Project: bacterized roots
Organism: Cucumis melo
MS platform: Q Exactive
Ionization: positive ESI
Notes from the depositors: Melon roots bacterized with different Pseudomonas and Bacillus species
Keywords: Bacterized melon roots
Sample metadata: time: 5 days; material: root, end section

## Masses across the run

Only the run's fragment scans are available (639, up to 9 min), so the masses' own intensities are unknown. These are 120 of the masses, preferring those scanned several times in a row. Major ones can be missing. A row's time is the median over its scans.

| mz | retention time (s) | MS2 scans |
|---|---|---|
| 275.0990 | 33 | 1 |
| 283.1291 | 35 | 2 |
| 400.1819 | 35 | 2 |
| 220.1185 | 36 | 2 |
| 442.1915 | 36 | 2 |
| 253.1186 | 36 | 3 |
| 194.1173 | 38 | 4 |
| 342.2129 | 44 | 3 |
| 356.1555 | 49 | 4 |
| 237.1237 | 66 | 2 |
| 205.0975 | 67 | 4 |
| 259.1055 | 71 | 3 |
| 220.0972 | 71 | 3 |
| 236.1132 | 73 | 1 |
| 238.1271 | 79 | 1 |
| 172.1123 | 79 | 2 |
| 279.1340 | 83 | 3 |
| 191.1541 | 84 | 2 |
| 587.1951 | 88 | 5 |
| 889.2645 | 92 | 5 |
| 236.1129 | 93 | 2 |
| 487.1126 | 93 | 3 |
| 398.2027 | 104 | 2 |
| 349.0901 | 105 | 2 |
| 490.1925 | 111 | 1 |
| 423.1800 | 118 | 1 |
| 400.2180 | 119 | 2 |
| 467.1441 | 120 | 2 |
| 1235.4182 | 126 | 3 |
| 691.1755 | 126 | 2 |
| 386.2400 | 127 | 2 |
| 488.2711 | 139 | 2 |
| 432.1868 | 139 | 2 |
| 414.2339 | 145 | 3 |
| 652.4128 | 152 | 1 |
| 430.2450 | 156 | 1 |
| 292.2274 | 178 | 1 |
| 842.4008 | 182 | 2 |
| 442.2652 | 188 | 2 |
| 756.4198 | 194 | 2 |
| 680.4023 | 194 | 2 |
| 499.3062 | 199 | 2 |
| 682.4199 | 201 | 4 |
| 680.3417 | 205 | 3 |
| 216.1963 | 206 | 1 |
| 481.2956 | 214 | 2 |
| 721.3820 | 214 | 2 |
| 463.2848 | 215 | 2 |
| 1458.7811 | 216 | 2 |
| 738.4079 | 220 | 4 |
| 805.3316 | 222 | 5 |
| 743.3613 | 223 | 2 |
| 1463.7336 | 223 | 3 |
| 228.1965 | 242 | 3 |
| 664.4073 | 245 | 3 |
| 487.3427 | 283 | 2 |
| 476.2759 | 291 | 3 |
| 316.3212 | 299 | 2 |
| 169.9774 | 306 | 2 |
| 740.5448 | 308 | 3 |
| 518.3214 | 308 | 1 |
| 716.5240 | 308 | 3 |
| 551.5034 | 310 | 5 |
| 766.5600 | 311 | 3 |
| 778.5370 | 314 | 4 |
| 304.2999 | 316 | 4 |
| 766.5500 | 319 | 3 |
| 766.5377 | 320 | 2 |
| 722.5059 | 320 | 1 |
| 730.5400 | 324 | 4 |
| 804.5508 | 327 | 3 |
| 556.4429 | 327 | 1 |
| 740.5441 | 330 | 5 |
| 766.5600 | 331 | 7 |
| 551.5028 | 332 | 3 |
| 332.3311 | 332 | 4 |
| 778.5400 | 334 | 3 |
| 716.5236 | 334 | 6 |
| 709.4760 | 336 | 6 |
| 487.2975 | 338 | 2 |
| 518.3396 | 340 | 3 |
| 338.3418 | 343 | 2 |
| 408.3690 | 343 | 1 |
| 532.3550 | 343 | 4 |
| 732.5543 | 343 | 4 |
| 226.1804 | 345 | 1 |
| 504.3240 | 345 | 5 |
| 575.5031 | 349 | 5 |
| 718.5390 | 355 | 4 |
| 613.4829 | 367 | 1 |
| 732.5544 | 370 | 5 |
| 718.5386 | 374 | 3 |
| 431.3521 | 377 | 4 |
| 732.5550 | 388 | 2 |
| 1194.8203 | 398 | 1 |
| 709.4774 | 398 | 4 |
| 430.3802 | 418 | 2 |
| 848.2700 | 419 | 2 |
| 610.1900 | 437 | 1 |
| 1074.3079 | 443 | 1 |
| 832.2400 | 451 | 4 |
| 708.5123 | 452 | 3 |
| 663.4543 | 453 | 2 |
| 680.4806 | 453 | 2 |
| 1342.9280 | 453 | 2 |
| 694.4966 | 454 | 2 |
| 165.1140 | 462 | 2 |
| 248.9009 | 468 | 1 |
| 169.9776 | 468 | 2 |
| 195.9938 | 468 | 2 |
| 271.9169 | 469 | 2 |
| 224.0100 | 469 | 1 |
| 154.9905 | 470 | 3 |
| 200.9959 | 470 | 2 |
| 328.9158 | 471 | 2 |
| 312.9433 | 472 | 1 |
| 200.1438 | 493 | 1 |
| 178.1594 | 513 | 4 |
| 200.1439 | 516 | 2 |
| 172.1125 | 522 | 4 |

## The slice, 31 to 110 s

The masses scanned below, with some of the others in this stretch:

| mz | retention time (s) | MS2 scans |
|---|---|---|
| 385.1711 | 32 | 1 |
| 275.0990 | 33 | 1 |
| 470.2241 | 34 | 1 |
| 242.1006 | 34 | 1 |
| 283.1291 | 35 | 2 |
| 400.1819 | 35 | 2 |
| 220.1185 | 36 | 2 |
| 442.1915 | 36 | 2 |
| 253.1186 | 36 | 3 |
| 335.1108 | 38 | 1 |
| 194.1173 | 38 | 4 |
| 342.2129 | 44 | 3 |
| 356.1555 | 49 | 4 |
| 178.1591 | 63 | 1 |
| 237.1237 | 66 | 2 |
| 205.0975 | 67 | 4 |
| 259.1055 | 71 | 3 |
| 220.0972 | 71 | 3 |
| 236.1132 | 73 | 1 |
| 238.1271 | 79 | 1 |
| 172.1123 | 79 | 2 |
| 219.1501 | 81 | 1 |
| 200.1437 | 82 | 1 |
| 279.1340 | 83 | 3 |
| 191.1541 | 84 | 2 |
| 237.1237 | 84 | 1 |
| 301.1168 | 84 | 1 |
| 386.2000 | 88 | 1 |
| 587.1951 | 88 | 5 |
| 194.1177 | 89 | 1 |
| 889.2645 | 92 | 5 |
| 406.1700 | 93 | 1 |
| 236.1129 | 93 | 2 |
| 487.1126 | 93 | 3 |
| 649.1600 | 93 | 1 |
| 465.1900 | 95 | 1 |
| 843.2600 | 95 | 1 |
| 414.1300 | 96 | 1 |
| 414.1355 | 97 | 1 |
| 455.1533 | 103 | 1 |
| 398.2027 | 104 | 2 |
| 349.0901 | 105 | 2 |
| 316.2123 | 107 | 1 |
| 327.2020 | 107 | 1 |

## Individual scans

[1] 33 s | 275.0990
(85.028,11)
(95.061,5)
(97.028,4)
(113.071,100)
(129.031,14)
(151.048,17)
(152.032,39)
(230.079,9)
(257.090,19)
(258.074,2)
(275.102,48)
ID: Tentative composition C12H16N2NaO4+. Confidence 0.54.
Candidates for C12H16N2O4 [M+Na]+, with the chance of each:
  NC(CCC(=O)NCc1ccccc1O)C(=O)O, p=0.21
  NC(CCC(=O)NCc1ccc(O)cc1)C(=O)O, p=0.10
  something else, p=0.69
Assigned peaks:
  275.102 precursor
  257.090 C12H14N2NaO3+ (H2O lost)
  230.079 C11H13NNaO3+ (CH3NO lost)
  152.032 C5H7NNaO3+
  151.048 C5H8N2NaO2+
  129.031 C7H6NaO+
  113.071 C5H9N2O+
  95.061 C5H7N2+
  85.028 C4H5O2+

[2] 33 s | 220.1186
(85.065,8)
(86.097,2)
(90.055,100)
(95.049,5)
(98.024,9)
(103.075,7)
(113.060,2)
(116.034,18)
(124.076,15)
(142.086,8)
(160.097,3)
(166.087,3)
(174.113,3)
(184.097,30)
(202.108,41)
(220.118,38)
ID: C9H17NO5, seen as [M+H]+. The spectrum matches pantothenic acid, CC(C)(CO)C(O)C(=O)NCCC(=O)O (MSI level 2). Stereochemistry is not determined. Belongs to Organic oxygen compounds / Organooxygen compounds.
Assigned peaks:
  220.118 precursor
  202.108 C9H16NO4+ (H2O lost)
  184.097 C9H14NO3+ (2 H2O lost)
  174.113 C8H16NO3+ (CH2O2 lost)
  166.087 C9H12NO2+ (3 H2O lost)
  160.097 C7H14NO3+ (*CNC(=O)C(O)C(C)(C)CO)
  142.086 C7H12NO2+ (C2H6O3 lost)
  124.076 C7H10NO+
  116.034 C4H6NO3+ (*C(=O)NCCC(=O)O)
  113.060 C6H9O2+
  103.075 C5H11O2+ (*C(O)C(C)(C)CO)
  98.024 C4H4NO2+
  95.049 C6H7O+
  90.055 C3H8NO2+
  86.097 C5H12N+
  85.065 C5H9O+

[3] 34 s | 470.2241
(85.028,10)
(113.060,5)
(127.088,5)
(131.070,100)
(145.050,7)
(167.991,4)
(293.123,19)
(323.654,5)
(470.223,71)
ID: C19H36NO12+; most likely C19H32O12 as [M+NH4]+. No structure assigned. Confidence 0.72.
Assigned peaks:
  470.223 precursor
  293.123 C12H21O8+
  145.050 C6H9O4+
  131.070 C6H11O3+
  113.060 C6H9O2+
  85.028 C4H5O2+

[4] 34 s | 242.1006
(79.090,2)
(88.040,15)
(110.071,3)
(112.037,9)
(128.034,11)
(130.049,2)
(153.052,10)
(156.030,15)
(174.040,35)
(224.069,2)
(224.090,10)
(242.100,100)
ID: Elutes with scan 2, and together they fit one molecule, C9H17NO5, as [M+H]+ there and [M+Na]+ here. So this ion is probably C9H17NNaO5+.
Assigned peaks:
  242.100 precursor
  224.090 C9H15NNaO4+ (H2O lost)
  153.052 C6H10NaO3+ (C3H7NO2 lost)
  130.049 C5H8NO3+
  128.034 C5H6NO3+
  112.037 C3H7NNaO2+
  88.040 C3H6NO2+

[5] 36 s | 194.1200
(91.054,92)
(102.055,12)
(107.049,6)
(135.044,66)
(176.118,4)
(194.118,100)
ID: C11H16NO2+; most likely C11H15NO2 as [M+H]+. No structure assigned. Confidence 0.88.
Assigned peaks:
  194.118 precursor
  135.044 C8H7O2+ (C3H9N lost)
  107.049 C7H7O+ (C4H9NO lost)
  102.055 C4H8NO2+ (C7H8 lost)
  91.054 C7H7+

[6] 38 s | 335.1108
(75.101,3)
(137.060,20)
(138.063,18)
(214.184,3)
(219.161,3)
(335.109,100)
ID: Tentative composition C12H24KO8+. This ion alone may not settle the call.

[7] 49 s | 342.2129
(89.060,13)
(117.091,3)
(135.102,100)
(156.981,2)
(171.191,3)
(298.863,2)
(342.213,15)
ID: Ranked ion formulas (unconfirmed): C14H32NO8+ 0.66. The first would be C14H28O8 as [M+NH4]+. Under C14H32NO8+: assigned product ions: 135.102 C6H15O3+, 89.060 C4H9O2+.

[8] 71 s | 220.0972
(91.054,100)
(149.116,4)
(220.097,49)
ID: The ion is C12H14NO3+. Confidence 0.96.
Assigned peaks:
  220.097 precursor
  91.054 C7H7+

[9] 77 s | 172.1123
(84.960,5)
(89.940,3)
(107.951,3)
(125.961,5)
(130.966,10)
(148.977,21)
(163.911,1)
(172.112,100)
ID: Reads as inorganic or metal-containing ion. Confidence 0.80.

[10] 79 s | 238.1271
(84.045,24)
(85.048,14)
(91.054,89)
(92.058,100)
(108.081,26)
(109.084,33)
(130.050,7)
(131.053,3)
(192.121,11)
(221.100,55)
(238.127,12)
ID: C12H17N2O3+; most likely C12H16N2O3 as [M+H]+. No structure assigned. Confidence 0.93. Likely class: Carboxylic acids and derivatives. What was isolated is the M+1 isotope of that ion.

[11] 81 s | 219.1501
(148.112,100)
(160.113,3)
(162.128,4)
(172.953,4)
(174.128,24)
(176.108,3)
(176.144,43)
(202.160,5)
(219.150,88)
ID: C13H19N2O+; most likely C13H18N2O as [M+H]+. No structure assigned. Confidence 0.72.
Assigned peaks:
  219.150 precursor
  176.144 C12H18N+ (HNCO lost)
  174.128 C12H16N+ (CH3NO lost)
  162.128 C11H16N+ (C2H3NO lost)
  148.112 C10H14N+ (C3H5NO lost)

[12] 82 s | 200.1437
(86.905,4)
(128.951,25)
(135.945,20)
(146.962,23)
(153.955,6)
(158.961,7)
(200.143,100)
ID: Reads as inorganic or metal-containing ion. Confidence 0.80.

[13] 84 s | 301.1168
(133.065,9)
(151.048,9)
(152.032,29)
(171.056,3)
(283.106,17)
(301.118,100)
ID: Ranked ion formulas (unconfirmed): C14H16F3N2O2+ 0.23. Precursor loses H2O to 283.106.

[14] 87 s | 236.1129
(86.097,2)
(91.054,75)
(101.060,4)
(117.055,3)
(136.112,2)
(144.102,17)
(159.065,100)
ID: [M+NH4]+ of C9H14O6, probably triacetin, CC(=O)OCC(COC(C)=O)OC(C)=O. Confidence 0.88.
Candidates for C9H14O6 [M+NH4]+, with the chance of each:
  triacetin, CC(=O)OCC(COC(C)=O)OC(C)=O, p=0.88
  1,1-diacetyloxypropan-2-yl acetate, CC(=O)OC(C)C(OC(C)=O)OC(C)=O, p=0.04
  something else, p=0.08
Assigned peaks:
  159.065 C7H11O4+ (C2H7NO2 lost)
  91.054 C7H7+

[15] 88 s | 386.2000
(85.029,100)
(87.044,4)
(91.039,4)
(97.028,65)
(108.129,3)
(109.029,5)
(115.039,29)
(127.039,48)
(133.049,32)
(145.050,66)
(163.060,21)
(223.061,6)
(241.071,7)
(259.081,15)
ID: Ranked ion formulas (unconfirmed): C19H32NO5S+ 0.77. The first would be C19H31NO5S as [M+H]+. Under C19H32NO5S+: peaks explained: 223.061 C11H11O5+, 163.060 C6H11O5+, 145.050 C6H9O4+, 133.049 C5H9O4+, 127.039 C6H7O3+, 115.039 C5H7O3+, 109.029 C6H5O2+, 97.028 C5H5O2+, 91.039 C3H7O3+, 87.044 C4H7O2+, 85.029 C4H5O2+.

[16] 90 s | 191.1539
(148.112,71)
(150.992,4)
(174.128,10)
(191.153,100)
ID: C12H19N2+; most likely C12H18N2 as [M+H]+. No structure assigned. Confidence 0.96.
Candidates for C12H18N2 [M+H]+, with the chance of each:
  1-(2,3-dimethylphenyl)piperazine, Cc1cccc(N2CCNCC2)c1C, p=0.08
  1-(3,4-dimethylphenyl)piperazine, Cc1ccc(N2CCNCC2)cc1C, p=0.06
  1-(3,5-dimethylphenyl)piperazine, Cc1cc(C)cc(N2CCNCC2)c1, p=0.05
  something else, p=0.81
Assigned peaks:
  191.153 precursor
  174.128 C12H16N+ (NH3 lost)
  148.112 C10H14N+ (C2H5N lost)

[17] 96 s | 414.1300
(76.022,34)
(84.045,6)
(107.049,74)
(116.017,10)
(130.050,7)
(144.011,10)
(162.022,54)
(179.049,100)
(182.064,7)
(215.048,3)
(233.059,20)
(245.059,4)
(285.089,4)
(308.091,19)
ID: Small ions: 130.050 C5H8NO3+, 107.049 C7H7O+, 84.045 C4H6NO+.

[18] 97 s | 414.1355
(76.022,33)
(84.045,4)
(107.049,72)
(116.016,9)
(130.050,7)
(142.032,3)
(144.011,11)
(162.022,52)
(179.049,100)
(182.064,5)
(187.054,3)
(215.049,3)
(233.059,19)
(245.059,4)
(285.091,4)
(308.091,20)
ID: [M+H]+ of C17H23N3O7S; a weak lead is S-(4-Hydroxybenzyl)glutathione, NC(CCC(=O)NC(CSCc1ccc(O)cc1)C(=O)NCC(=O)O)C(=O)O or something close to it. Confidence 0.65. Likely class: Carboxylic acids and derivatives.
Candidates for C17H23N3O7S [M+H]+, with the chance of each:
  S-(4-Hydroxybenzyl)glutathione, NC(CCC(=O)NC(CSCc1ccc(O)cc1)C(=O)NCC(=O)O)C(=O)O, p=0.17
  NC(CCC(=O)NC(CSCc1ccccc1O)C(=O)NCC(=O)O)C(=O)O, p=0.03
  something else, p=0.80
Assigned peaks:
  308.091 C10H18N3O6S+
  245.059 C9H13N2O4S+
  182.064 C9H12NOS+
  162.022 C5H8NO3S+
  144.011 C5H6NO2S+
  130.050 C5H8NO3+
  116.016 C4H6NOS+
  107.049 C7H7O+
  76.022 C2H6NS+

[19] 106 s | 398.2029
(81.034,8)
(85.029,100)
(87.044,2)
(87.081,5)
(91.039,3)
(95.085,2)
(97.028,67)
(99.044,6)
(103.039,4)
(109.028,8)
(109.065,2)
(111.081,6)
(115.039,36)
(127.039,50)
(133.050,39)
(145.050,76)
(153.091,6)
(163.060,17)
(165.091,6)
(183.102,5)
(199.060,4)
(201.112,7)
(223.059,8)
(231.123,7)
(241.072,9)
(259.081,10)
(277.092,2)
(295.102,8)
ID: [M+NH4]+ of C16H28O10; a weak lead is C=C(C)CCOC1OC(COC2OCC(O)C(O)C2O)C(O)C(O)C1O or something close to it. Confidence 0.52. Likely class: Fatty Acyls.
Candidates for C16H28O10 [M+NH4]+, with the chance of each:
  C=C(C)CCOC1OC(COC2OCC(O)C(O)C2O)C(O)C(O)C1O, p=0.08
  C=C(C)CCOC1OC(COC2OC(CO)C(O)C2O)C(O)C(O)C1O, p=0.05
  CCC=CCOC1OC(COC2OCC(O)C(O)C2O)C(O)C(O)C1O, p=0.05
  something else, p=0.82
Assigned peaks:
  295.102 C11H19O9+
  231.123 C11H19O5+
  201.112 C10H17O4+
  183.102 C10H15O3+
  165.091 C10H13O2+
  163.060 C6H11O5+
  153.091 C9H13O2+
  145.050 C6H9O4+
  133.050 C5H9O4+
  127.039 C6H7O3+
  115.039 C5H7O3+
  111.081 C7H11O+
  109.028 C6H5O2+
  103.039 C4H7O3+
  99.044 C5H7O2+
  97.028 C5H5O2+
  87.081 C5H11O+
  85.029 C4H5O2+
  81.034 C5H5O+

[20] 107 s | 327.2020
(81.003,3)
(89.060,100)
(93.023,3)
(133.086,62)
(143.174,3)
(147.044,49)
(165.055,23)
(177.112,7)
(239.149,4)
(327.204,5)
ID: [M+H]+ of C14H30O8, probably heptaethylene glycol, OCCOCCOCCOCCOCCOCCOCCO. Confidence 0.89. Likely class: Organooxygen compounds.
Candidates for C14H30O8 [M+H]+, with the chance of each:
  heptaethylene glycol, OCCOCCOCCOCCOCCOCCOCCO, p=0.89
  something else, p=0.11
Assigned peaks:
  327.204 precursor
  177.112 C8H17O4+ (*CCOCCOCCOCCO)
  165.055 C9H9O3+
  147.044 C9H7O2+
  133.086 C6H13O3+ (*CCOCCOCCO)
  89.060 C4H9O2+ (*CCOCCO)

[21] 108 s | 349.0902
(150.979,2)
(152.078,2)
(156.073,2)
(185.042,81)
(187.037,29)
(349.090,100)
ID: [M+Na]+ of C15H18O8; a weak lead is O=C(O)C=Cc1ccc(OC2OC(CO)C(O)C(O)C2O)cc1 or something close to it. Confidence 0.57.
Candidates for C15H18O8 [M+Na]+, with the chance of each:
  O=C(O)C=Cc1ccc(OC2OC(CO)C(O)C(O)C2O)cc1, p=0.26
  Coumaroyl Hexoside, O=C(C=Cc1ccc(O)cc1)OC1OC(CO)C(O)C(O)C1O, p=0.10
  O=C(O)C=Cc1ccccc1OC1OC(CO)C(O)C(O)C1O, p=0.06
  O=C(C=Cc1ccccc1O)OC1OC(CO)C(O)C(O)C1O, p=0.04
  something else, p=0.54
Assigned peaks:
  349.090 precursor
  187.037 C9H8NaO3+
  185.042 C6H10NaO5+

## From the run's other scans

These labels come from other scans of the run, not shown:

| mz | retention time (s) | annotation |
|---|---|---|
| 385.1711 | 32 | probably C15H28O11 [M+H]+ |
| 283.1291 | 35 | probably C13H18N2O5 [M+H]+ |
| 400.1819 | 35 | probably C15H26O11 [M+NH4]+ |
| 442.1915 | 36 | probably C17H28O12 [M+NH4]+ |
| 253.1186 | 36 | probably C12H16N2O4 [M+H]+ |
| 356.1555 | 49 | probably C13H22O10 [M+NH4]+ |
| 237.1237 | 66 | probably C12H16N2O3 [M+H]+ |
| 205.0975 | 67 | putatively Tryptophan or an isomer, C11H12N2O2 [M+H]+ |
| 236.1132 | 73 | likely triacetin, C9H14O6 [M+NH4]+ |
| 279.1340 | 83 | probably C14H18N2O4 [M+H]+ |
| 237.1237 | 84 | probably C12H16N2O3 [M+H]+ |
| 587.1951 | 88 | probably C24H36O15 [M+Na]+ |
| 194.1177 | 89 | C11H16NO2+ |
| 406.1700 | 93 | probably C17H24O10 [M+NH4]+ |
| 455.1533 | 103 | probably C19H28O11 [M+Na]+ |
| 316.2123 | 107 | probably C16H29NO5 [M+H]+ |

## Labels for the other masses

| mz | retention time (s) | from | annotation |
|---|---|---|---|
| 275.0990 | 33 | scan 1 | tentatively C12H16N2NaO4+ |
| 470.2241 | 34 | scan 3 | probably C19H32O12 [M+NH4]+ |
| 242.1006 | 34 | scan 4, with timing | probably [M+Na]+ of the molecule that gives 220.1185 (putatively pantothenic acid) |
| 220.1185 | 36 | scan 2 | putatively pantothenic acid, C9H17NO5 [M+H]+ |
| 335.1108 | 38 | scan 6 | tentatively C12H24KO8+ |
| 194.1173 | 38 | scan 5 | probably C11H15NO2 [M+H]+ |
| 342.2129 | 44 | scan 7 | not assigned |
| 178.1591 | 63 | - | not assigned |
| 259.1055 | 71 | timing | probably [M+Na]+ of the molecule that gives 237.1237 (C12H16N2O3) |
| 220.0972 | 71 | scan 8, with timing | probably [M+H-NH3]+ of the molecule that gives 237.1237 (C12H16N2O3) |
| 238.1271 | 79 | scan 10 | perhaps an isotope peak of C12H17N2O3+ |
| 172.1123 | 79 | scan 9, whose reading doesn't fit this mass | not assigned |
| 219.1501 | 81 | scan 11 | probably C13H18N2O [M+H]+ |
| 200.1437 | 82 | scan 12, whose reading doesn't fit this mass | not assigned |
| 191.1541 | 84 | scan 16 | probably C12H18N2 [M+H]+ |
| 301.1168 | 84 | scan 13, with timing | probably [M+Na]+ of the molecule that gives 279.1340 (C14H18N2O4) |
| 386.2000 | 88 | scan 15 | not assigned |
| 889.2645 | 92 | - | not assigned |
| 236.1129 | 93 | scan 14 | likely triacetin, C9H14O6 [M+NH4]+ |
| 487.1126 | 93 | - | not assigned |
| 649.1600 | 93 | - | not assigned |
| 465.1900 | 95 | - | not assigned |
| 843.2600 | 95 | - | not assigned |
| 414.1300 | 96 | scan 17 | not assigned |
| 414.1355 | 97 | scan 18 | tentatively S-(4-Hydroxybenzyl)glutathione or an isomer, C17H23N3O7S [M+H]+ |
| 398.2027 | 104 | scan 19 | tentatively C=C(C)CCOC1OC(COC2OCC(O)C(O)C2O)C(O)C(O)C1O or an isomer, C16H28O10 [M+NH4]+ |
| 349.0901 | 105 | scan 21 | tentatively O=C(O)C=Cc1ccc(OC2OC(CO)C(O)C(O)C2O)cc1 or an isomer, C15H18O8 [M+Na]+ |
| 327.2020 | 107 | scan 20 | likely heptaethylene glycol, C14H30O8 [M+H]+, usually a lab contaminant |

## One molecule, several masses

- At 36 s, 2 masses probably come from one molecule, putatively pantothenic acid (C9H17NO5): 220.1185 [M+H]+ and 242.1006 [M+Na]+.
- At 66 s, 3 masses probably come from one molecule, C12H16N2O3: 237.1237 [M+H]+, 259.1055 [M+Na]+ and 220.0972 [M+H-NH3]+.
- At 83 s, 2 masses probably come from one molecule, C14H18N2O4: 279.1340 [M+H]+ and 301.1168 [M+Na]+.